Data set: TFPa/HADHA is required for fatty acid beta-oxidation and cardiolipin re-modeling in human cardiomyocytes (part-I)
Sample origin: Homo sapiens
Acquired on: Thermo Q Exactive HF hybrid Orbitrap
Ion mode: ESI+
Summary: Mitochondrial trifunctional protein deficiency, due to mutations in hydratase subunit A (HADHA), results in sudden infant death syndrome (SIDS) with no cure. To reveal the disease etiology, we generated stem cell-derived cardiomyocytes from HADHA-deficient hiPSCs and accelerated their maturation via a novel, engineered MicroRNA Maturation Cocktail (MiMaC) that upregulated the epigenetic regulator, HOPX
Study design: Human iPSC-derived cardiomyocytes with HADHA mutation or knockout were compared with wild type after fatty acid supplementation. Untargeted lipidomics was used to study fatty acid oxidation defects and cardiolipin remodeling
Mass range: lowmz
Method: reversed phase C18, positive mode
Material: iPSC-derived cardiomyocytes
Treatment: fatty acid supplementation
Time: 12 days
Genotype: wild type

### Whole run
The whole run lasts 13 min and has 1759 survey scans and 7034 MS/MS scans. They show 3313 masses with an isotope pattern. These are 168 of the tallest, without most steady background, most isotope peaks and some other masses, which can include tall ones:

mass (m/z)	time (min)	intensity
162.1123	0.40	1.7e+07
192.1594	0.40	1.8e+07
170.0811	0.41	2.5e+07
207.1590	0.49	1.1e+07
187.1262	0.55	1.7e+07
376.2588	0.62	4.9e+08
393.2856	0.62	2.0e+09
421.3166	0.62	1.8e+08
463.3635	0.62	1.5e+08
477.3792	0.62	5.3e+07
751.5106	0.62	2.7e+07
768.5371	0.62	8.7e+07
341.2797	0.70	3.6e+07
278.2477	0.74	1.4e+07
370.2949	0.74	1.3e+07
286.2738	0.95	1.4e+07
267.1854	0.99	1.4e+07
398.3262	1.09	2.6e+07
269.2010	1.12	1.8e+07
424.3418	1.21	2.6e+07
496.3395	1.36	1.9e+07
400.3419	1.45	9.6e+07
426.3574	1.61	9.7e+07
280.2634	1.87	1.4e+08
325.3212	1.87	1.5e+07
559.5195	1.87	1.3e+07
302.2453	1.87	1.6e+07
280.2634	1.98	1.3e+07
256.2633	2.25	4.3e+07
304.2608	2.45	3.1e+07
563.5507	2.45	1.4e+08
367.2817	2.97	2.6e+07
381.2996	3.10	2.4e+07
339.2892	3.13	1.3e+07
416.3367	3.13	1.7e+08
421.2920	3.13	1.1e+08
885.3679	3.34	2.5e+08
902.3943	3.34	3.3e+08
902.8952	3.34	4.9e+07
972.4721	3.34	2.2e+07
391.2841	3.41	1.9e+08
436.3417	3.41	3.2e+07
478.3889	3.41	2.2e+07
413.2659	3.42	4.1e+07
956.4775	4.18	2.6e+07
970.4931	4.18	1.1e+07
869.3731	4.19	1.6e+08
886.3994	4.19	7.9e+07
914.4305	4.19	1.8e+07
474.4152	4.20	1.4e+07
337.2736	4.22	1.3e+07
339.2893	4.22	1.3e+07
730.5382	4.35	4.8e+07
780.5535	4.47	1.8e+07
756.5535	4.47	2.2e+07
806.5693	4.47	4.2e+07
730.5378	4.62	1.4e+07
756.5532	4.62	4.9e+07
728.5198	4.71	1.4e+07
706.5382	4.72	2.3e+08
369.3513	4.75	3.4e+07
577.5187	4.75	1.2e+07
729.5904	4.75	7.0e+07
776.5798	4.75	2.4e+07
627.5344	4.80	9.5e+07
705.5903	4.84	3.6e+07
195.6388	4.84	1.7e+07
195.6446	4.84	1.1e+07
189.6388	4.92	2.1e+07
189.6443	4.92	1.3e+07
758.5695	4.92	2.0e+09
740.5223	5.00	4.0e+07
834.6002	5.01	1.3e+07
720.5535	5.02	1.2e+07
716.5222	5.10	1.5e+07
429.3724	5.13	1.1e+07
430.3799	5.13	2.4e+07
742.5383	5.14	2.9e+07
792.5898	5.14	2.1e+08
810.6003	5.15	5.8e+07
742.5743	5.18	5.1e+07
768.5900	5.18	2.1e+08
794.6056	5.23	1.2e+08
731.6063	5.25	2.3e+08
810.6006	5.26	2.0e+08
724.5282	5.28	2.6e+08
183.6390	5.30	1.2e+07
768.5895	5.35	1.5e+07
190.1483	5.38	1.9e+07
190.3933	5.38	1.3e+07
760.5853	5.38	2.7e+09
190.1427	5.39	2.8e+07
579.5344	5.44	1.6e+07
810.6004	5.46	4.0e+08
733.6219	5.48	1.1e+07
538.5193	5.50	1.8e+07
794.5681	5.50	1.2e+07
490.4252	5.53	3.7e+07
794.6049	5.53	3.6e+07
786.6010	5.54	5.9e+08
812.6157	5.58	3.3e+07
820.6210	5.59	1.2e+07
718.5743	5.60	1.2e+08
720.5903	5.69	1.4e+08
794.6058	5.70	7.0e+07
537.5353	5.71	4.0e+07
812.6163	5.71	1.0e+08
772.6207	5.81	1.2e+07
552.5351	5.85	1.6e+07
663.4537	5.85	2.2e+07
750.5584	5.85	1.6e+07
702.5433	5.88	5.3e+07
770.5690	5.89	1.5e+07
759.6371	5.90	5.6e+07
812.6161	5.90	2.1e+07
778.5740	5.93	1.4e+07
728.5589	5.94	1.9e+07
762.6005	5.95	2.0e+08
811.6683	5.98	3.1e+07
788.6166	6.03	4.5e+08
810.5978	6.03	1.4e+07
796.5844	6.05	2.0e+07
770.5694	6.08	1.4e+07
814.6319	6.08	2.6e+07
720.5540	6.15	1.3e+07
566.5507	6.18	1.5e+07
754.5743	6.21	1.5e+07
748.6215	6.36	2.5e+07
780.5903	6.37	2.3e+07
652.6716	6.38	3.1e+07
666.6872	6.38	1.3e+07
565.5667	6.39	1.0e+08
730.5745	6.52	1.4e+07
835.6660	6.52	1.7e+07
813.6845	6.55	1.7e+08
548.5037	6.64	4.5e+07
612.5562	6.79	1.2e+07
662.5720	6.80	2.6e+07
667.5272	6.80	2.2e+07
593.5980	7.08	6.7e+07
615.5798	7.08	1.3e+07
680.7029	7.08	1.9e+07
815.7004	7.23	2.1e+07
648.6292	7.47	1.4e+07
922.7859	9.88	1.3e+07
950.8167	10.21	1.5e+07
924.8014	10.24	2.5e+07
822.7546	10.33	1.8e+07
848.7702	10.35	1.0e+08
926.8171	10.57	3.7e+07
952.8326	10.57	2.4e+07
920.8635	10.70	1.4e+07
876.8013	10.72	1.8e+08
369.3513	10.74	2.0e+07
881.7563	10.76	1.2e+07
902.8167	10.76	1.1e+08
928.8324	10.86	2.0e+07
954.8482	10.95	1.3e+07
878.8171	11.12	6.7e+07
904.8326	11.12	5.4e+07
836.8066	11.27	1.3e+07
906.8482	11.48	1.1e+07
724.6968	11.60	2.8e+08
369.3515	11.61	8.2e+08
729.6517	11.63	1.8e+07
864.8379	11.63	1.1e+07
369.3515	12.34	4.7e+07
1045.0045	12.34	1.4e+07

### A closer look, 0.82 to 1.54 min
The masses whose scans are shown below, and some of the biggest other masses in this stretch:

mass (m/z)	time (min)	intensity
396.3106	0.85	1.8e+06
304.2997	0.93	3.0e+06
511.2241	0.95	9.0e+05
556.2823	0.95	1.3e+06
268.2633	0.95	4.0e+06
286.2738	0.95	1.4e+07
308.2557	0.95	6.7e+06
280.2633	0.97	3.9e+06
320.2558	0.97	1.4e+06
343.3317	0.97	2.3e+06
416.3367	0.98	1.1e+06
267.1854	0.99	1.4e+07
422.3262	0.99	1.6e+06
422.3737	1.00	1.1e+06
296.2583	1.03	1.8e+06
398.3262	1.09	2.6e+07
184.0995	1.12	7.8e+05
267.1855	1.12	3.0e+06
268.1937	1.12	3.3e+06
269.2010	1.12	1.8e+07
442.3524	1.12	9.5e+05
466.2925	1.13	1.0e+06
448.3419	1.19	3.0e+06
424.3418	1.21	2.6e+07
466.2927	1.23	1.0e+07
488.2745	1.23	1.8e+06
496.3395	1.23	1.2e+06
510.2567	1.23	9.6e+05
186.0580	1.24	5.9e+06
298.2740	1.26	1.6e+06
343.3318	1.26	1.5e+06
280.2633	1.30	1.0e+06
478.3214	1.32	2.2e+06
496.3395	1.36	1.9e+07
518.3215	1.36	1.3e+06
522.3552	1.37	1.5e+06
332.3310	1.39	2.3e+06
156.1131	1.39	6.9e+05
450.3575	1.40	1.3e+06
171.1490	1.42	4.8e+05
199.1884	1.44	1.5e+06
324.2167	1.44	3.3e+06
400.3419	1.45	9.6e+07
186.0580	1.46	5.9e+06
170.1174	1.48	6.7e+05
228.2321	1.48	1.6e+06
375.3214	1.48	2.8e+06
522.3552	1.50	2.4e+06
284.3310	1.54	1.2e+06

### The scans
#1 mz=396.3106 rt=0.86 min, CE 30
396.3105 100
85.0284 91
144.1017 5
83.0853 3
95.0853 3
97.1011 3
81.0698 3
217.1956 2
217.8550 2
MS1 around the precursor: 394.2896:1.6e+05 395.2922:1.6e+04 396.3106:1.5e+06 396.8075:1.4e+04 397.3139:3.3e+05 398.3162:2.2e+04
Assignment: Composition C23H42NO4+; not identified further. Likely class: Fatty Acyls.
Peak assignments:
  396.3105 precursor
  144.1017 C7H14NO2+
  85.0284 C4H5O2+

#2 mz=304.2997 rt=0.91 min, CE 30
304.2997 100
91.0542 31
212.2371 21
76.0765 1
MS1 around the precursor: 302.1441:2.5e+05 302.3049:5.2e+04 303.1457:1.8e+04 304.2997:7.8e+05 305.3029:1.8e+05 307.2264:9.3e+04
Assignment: Composition C21H38N+; not identified further. Likely class: Benzene and substituted derivatives.
Peak assignments:
  304.2997 precursor
  212.2371 C14H30N+ loss of C7H8
  91.0542 C7H7+

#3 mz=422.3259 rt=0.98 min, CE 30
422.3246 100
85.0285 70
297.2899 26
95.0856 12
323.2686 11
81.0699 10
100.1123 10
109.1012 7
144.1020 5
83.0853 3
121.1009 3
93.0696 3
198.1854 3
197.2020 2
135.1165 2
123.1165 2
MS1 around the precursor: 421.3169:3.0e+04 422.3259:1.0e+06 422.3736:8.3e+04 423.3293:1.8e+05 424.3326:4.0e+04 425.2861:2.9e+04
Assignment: Lipid: CAR 18:3 (C25H43NO4, [M+H]+).
Peak assignments:
  422.3246 precursor
  198.1854 C12H24NO+
  144.1020 C7H14NO2+
  121.1009 C9H13+
  109.1012 C8H13+
  100.1123 C6H14N+
  95.0856 C7H11+
  93.0696 C7H9+
  85.0285 C4H5O2+
  83.0853 C6H11+
  81.0699 C6H9+

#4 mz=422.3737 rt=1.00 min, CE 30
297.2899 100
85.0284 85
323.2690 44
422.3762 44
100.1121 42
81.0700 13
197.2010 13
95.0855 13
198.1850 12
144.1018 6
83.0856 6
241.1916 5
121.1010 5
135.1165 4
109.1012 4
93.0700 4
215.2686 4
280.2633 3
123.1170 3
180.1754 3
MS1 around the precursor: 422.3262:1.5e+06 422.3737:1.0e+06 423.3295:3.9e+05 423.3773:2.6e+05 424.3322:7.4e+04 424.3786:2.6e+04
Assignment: Ion C25H48N3O2+, likely [M+H]+ of C25H47N3O2; structure open.
Candidates for C25H47N3O2 [M+H]+, with the chance of each:
  O=C(CCCCCCCCCCCNC(=O)NC1CCCCC1)NC1CCCCC1 (in silico) (0.23)
  other (0.77)
Peak assignments:
  422.3762 precursor
  323.2690 C19H35N2O2+ loss of C6H13N
  297.2899 C18H37N2O+ loss of C7H11NO
  241.1916 C13H25N2O2+ loss of C12H23N
  198.1850 C12H24NO+
  197.2010 C12H25N2+
  144.1018 C7H14NO2+
  121.1010 C9H13+
  100.1121 C6H14N+
  95.0855 C7H11+
  85.0284 C4H5O2+
  83.0856 C6H11+
  81.0700 C6H9+

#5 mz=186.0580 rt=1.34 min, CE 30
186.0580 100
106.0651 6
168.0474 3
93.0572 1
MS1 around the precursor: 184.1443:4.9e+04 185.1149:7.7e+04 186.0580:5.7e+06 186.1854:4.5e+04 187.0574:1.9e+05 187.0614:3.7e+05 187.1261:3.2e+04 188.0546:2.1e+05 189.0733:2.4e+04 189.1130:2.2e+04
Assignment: Ion formula probably C8H12NO2S+. This spectrum alone may not be enough to confirm it.
Peak assignments:
  186.0580 precursor
  168.0474 C8H10NOS+ loss of H2O
  106.0651 C7H8N+ loss of CH4O2S
  93.0572 C6H7N+•

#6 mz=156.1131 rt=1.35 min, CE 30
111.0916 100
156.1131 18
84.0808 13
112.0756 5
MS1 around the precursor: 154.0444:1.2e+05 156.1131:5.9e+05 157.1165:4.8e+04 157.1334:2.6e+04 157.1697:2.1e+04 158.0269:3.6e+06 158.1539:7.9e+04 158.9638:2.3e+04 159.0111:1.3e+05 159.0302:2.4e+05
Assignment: Ion C7H14N3O+, likely [M+H]+ of C7H13N3O; structure open. Likely class: Carboxylic acids and derivatives.
Peak assignments:
  156.1131 precursor
  112.0756 C6H10NO+ loss of CH4N2
  111.0916 C6H11N2+ loss of CH3NO
  84.0808 C5H10N+ loss of C2H4N2O

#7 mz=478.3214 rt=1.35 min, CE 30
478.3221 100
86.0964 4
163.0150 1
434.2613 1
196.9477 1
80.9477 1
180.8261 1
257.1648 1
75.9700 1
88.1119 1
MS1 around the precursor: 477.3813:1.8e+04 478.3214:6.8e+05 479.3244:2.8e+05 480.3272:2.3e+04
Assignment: Ion formula probably C33H40N3+. This scan alone may not settle the call.

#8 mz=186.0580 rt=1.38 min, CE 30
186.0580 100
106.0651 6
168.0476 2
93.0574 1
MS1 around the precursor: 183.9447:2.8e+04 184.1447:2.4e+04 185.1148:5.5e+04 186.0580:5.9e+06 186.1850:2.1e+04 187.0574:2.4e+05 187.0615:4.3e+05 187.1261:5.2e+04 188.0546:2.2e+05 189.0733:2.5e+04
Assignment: Ion formula probably C8H12NO2S+. This spectrum alone may not be enough to confirm it.
Peak assignments:
  186.0580 precursor
  168.0476 C8H10NOS+ loss of H2O
  106.0651 C7H8N+ loss of CH4O2S
  93.0574 C6H7N+•

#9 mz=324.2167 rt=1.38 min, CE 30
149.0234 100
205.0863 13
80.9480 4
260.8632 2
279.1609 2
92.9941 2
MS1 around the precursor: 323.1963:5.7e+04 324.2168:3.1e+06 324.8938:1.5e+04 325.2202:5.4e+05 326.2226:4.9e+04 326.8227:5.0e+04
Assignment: Tentatively 2-O-(3-methylbutyl) 1-O-pentyl benzene-1,2-dicarboxylate, CCCCCOC(=O)c1ccccc1C(=O)OCCC(C)C or a related isomer (C18H26O4, [M+NH4]+). Likely class: Benzene and substituted derivatives.
Peak assignments:
  149.0234 C8H5O3+

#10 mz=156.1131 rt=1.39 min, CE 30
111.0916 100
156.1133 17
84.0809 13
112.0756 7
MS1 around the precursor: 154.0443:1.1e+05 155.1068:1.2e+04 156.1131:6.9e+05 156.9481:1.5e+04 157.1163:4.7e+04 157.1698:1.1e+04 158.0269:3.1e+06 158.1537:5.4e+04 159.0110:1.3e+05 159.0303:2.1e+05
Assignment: Ion C7H14N3O+, likely [M+H]+ of C7H13N3O; structure open. Likely class: Carboxylic acids and derivatives.
Peak assignments:
  156.1133 precursor
  112.0756 C6H10NO+ loss of CH4N2
  111.0916 C6H11N2+ loss of CH3NO
  84.0809 C5H10N+ loss of C2H4N2O

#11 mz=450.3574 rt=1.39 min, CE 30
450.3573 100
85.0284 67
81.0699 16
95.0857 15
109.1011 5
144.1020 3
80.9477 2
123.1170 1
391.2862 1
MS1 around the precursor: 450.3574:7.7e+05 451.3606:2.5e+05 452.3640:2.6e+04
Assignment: [M+H]+ of CAR 20:3, C27H47NO4 (rule-based lipid annotation).
Peak assignments:
  450.3573 precursor
  144.1020 C7H14NO2+
  109.1011 C8H13+
  95.0857 C7H11+
  85.0284 C4H5O2+
  81.0699 C6H9+

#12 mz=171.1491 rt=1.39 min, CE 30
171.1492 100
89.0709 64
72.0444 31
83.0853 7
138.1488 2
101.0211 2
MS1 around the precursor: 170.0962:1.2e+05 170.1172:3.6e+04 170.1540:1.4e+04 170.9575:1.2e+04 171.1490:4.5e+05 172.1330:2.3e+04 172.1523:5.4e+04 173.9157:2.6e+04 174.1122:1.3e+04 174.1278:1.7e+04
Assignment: Ion C9H19N2O+, likely [M+H]+ of C9H18N2O; structure open.
Candidates for C9H18N2O [M+H]+, with the chance of each:
  3-Cyclohexyl-1,1-dimethylurea, CN(C)C(=O)NC1CCCCC1 (0.23)
  other (0.77)
Peak assignments:
  171.1492 precursor
  89.0709 C3H9N2O+ loss of C6H10
  83.0853 C6H11+ loss of C3H8N2O
  72.0444 C3H6NO+ loss of C6H13N

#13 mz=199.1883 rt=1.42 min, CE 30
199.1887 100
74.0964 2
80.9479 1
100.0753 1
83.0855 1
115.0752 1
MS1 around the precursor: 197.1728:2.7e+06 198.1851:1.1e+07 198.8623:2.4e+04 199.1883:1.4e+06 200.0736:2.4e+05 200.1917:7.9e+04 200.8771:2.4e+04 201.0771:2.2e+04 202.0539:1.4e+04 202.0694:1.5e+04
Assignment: By mass alone: 74.0964 C4H12N+.

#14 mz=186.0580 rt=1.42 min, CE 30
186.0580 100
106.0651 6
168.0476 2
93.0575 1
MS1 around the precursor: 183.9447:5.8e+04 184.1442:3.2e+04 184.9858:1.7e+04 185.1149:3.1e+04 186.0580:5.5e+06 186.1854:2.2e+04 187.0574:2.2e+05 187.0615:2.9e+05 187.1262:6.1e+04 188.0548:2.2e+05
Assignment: Ion formula probably C8H12NO2S+. This spectrum alone may not be enough to confirm it.
Peak assignments:
  186.0580 precursor
  168.0476 C8H10NOS+ loss of H2O
  106.0651 C7H8N+ loss of CH4O2S
  93.0575 C6H7N+•

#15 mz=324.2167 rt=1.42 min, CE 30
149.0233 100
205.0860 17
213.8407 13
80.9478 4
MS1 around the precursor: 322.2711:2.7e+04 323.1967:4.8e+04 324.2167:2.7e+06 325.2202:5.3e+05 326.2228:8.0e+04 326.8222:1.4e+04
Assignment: Ion C18H30NO4+, likely [M+NH4]+ of C18H26O4; structure open. Likely class: Benzene and substituted derivatives.
Candidates for C18H26O4 [M+NH4]+, with the chance of each:
  1-O-butyl 2-O-hexyl benzene-1,2-dicarboxylate, CCCCCCOC(=O)c1ccccc1C(=O)OCCCC (0.12)
  other (0.88)
Peak assignments:
  149.0233 C8H5O3+

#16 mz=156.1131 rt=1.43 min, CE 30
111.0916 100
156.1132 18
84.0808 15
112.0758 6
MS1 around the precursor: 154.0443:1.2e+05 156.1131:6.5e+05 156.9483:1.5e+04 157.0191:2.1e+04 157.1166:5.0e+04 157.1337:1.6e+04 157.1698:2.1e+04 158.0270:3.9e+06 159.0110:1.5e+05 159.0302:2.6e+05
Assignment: Ion C7H14N3O+, likely [M+H]+ of C7H13N3O; structure open. Likely class: Carboxylic acids and derivatives.
Peak assignments:
  156.1132 precursor
  112.0758 C6H10NO+ loss of CH4N2
  111.0916 C6H11N2+ loss of CH3NO
  84.0808 C5H10N+ loss of C2H4N2O

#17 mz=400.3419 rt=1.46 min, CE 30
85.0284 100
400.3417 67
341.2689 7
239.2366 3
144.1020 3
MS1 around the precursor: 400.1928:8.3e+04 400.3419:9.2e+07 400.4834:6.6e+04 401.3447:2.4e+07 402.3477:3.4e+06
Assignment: Composition C23H46NO4+; not identified further. Likely class: Fatty Acyls.
Peak assignments:
  400.3417 precursor
  341.2689 C20H37O4+ loss of C3H9N
  85.0284 C4H5O2+

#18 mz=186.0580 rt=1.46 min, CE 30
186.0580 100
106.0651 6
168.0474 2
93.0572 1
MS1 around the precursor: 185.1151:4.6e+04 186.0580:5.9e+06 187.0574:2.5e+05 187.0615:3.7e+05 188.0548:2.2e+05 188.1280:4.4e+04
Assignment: Ion formula probably C8H12NO2S+. This spectrum alone may not be enough to confirm it.
Peak assignments:
  186.0580 precursor
  168.0474 C8H10NOS+ loss of H2O
  106.0651 C7H8N+ loss of CH4O2S
  93.0572 C6H7N+•

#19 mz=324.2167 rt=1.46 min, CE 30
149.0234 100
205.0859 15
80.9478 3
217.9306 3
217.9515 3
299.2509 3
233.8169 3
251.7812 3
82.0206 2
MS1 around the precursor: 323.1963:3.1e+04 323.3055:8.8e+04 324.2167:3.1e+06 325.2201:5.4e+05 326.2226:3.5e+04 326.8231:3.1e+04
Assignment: Ion C18H30NO4+, likely [M+NH4]+ of C18H26O4; structure open.
Candidates for C18H26O4 [M+NH4]+, with the chance of each:
  1-O-butyl 2-O-hexyl benzene-1,2-dicarboxylate, CCCCCCOC(=O)c1ccccc1C(=O)OCCCC (0.12)
  other (0.88)
Peak assignments:
  149.0234 C8H5O3+

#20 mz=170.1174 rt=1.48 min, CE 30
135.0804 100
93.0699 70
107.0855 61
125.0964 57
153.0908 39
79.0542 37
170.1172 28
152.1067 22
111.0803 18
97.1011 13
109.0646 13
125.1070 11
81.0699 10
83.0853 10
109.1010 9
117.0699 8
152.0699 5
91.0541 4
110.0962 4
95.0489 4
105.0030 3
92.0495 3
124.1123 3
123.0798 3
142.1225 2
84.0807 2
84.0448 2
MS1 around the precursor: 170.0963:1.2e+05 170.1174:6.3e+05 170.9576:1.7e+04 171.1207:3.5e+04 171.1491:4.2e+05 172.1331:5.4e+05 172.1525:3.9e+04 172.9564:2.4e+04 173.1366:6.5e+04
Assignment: Composition C9H16NO2+; not identified further.
Peak assignments:
  170.1172 precursor
  153.0908 C9H13O2+ loss of NH3
  152.1067 C9H14NO+ loss of H2O
  135.0804 C9H11O+ loss of H2O + NH3
  125.0964 C8H13O+ loss of CH3NO
  117.0699 C9H9+ loss of 2 H2O + NH3
  111.0803 C7H11O+ loss of C2H5NO
  110.0962 C7H12N+ loss of C2H4O2
  109.1010 C8H13+ loss of CH3NO2
  109.0646 C7H9O+ loss of C2H7NO
  107.0855 C8H11+ loss of CH5NO2
  97.1011 C7H13+ loss of C2H3NO2
  93.0699 C7H9+ loss of C2H7NO2
  91.0541 C7H7+
  83.0853 C6H11+ loss of C3H5NO2
  81.0699 C6H9+ loss of C3H7NO2
  79.0542 C6H7+ loss of C3H9NO2

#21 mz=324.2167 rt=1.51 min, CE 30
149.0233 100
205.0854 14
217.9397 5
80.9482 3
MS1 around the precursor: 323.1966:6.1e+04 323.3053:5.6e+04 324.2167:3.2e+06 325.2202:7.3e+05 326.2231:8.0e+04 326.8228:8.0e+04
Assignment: Ion C18H30NO4+, likely [M+NH4]+ of C18H26O4; structure open. Likely class: Benzene and substituted derivatives.
Candidates for C18H26O4 [M+NH4]+, with the chance of each:
  1-O-butyl 2-O-hexyl benzene-1,2-dicarboxylate, CCCCCCOC(=O)c1ccccc1C(=O)OCCCC (0.12)
  other (0.88)
Peak assignments:
  149.0233 C8H5O3+

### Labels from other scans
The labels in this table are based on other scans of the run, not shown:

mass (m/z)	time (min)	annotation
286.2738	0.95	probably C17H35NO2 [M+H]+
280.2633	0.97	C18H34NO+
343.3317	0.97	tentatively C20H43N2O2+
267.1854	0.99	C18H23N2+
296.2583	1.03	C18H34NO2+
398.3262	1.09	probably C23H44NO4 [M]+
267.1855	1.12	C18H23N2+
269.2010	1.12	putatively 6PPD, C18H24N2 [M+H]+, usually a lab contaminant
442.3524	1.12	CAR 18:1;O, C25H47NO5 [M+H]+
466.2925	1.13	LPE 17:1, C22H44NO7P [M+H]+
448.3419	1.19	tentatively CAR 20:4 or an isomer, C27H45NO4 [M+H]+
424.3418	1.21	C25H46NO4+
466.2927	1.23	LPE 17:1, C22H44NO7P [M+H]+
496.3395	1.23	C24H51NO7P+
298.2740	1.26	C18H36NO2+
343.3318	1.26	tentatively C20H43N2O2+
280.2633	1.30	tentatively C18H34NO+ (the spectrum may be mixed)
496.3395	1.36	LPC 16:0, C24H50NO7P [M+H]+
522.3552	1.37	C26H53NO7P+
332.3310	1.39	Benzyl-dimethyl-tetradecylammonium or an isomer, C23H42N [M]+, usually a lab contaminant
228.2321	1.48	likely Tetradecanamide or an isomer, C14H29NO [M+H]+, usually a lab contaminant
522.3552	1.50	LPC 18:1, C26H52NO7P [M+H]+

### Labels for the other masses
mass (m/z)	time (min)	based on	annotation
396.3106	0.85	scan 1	C23H42NO4+
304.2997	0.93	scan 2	C21H38N+
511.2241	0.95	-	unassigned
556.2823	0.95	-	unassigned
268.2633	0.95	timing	probably [M+H-H2O]+ of the molecule that gives 286.2738 (C17H35NO2)
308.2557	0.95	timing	probably [M+Na]+ of the molecule that gives 286.2738 (C17H35NO2)
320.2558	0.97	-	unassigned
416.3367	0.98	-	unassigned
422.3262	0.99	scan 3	CAR 18:3, C25H43NO4 [M+H]+
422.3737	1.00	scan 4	probably C25H47N3O2 [M+H]+
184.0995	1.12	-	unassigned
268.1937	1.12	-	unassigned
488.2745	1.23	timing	probably [M+Na]+ of the molecule that gives 466.2927 (LPE 17:1)
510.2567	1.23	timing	probably [M+2Na-H]+ of the molecule that gives 466.2927 (LPE 17:1)
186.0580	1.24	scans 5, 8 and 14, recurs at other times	tentatively C8H12NO2S+ (perhaps background, or a peak's tail)
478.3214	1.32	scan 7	tentatively C33H40N3+
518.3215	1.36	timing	probably [M+Na]+ of the molecule that gives 496.3395 (LPC 16:0)
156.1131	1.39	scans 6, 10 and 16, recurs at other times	probably C7H13N3O [M+H]+ (perhaps background, or a peak's tail)
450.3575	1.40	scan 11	CAR 20:3, C27H47NO4 [M+H]+
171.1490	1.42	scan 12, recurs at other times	probably C9H18N2O [M+H]+ (perhaps background, or a peak's tail)
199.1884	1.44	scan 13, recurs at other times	unassigned (perhaps background, or a peak's tail)
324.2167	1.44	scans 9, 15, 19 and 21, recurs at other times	tentatively 2-O-(3-methylbutyl) 1-O-pentyl benzene-1,2-dicarboxylate or an isomer, C18H26O4 [M+NH4]+, usually a lab contaminant (perhaps background, or a peak's tail)
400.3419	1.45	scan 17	C23H46NO4+
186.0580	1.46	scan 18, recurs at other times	tentatively C8H12NO2S+ (perhaps background, or a peak's tail)
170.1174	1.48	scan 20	C9H16NO2+
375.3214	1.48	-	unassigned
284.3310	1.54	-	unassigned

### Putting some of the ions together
- At 0.95 min, 3 masses probably come from one molecule, C17H35NO2: 286.2738 [M+H]+, 308.2557 [M+Na]+ and 268.2633 [M+H-H2O]+.
- At 1.23 min, 3 masses probably come from one molecule, LPE 17:1 (C22H44NO7P): 466.2927 [M+H]+, 488.2745 [M+Na]+ and 510.2567 [M+2Na-H]+.
- At 1.36 min, 2 masses probably come from one molecule, LPC 16:0 (C24H50NO7P): 496.3395 [M+H]+ and 518.3215 [M+Na]+.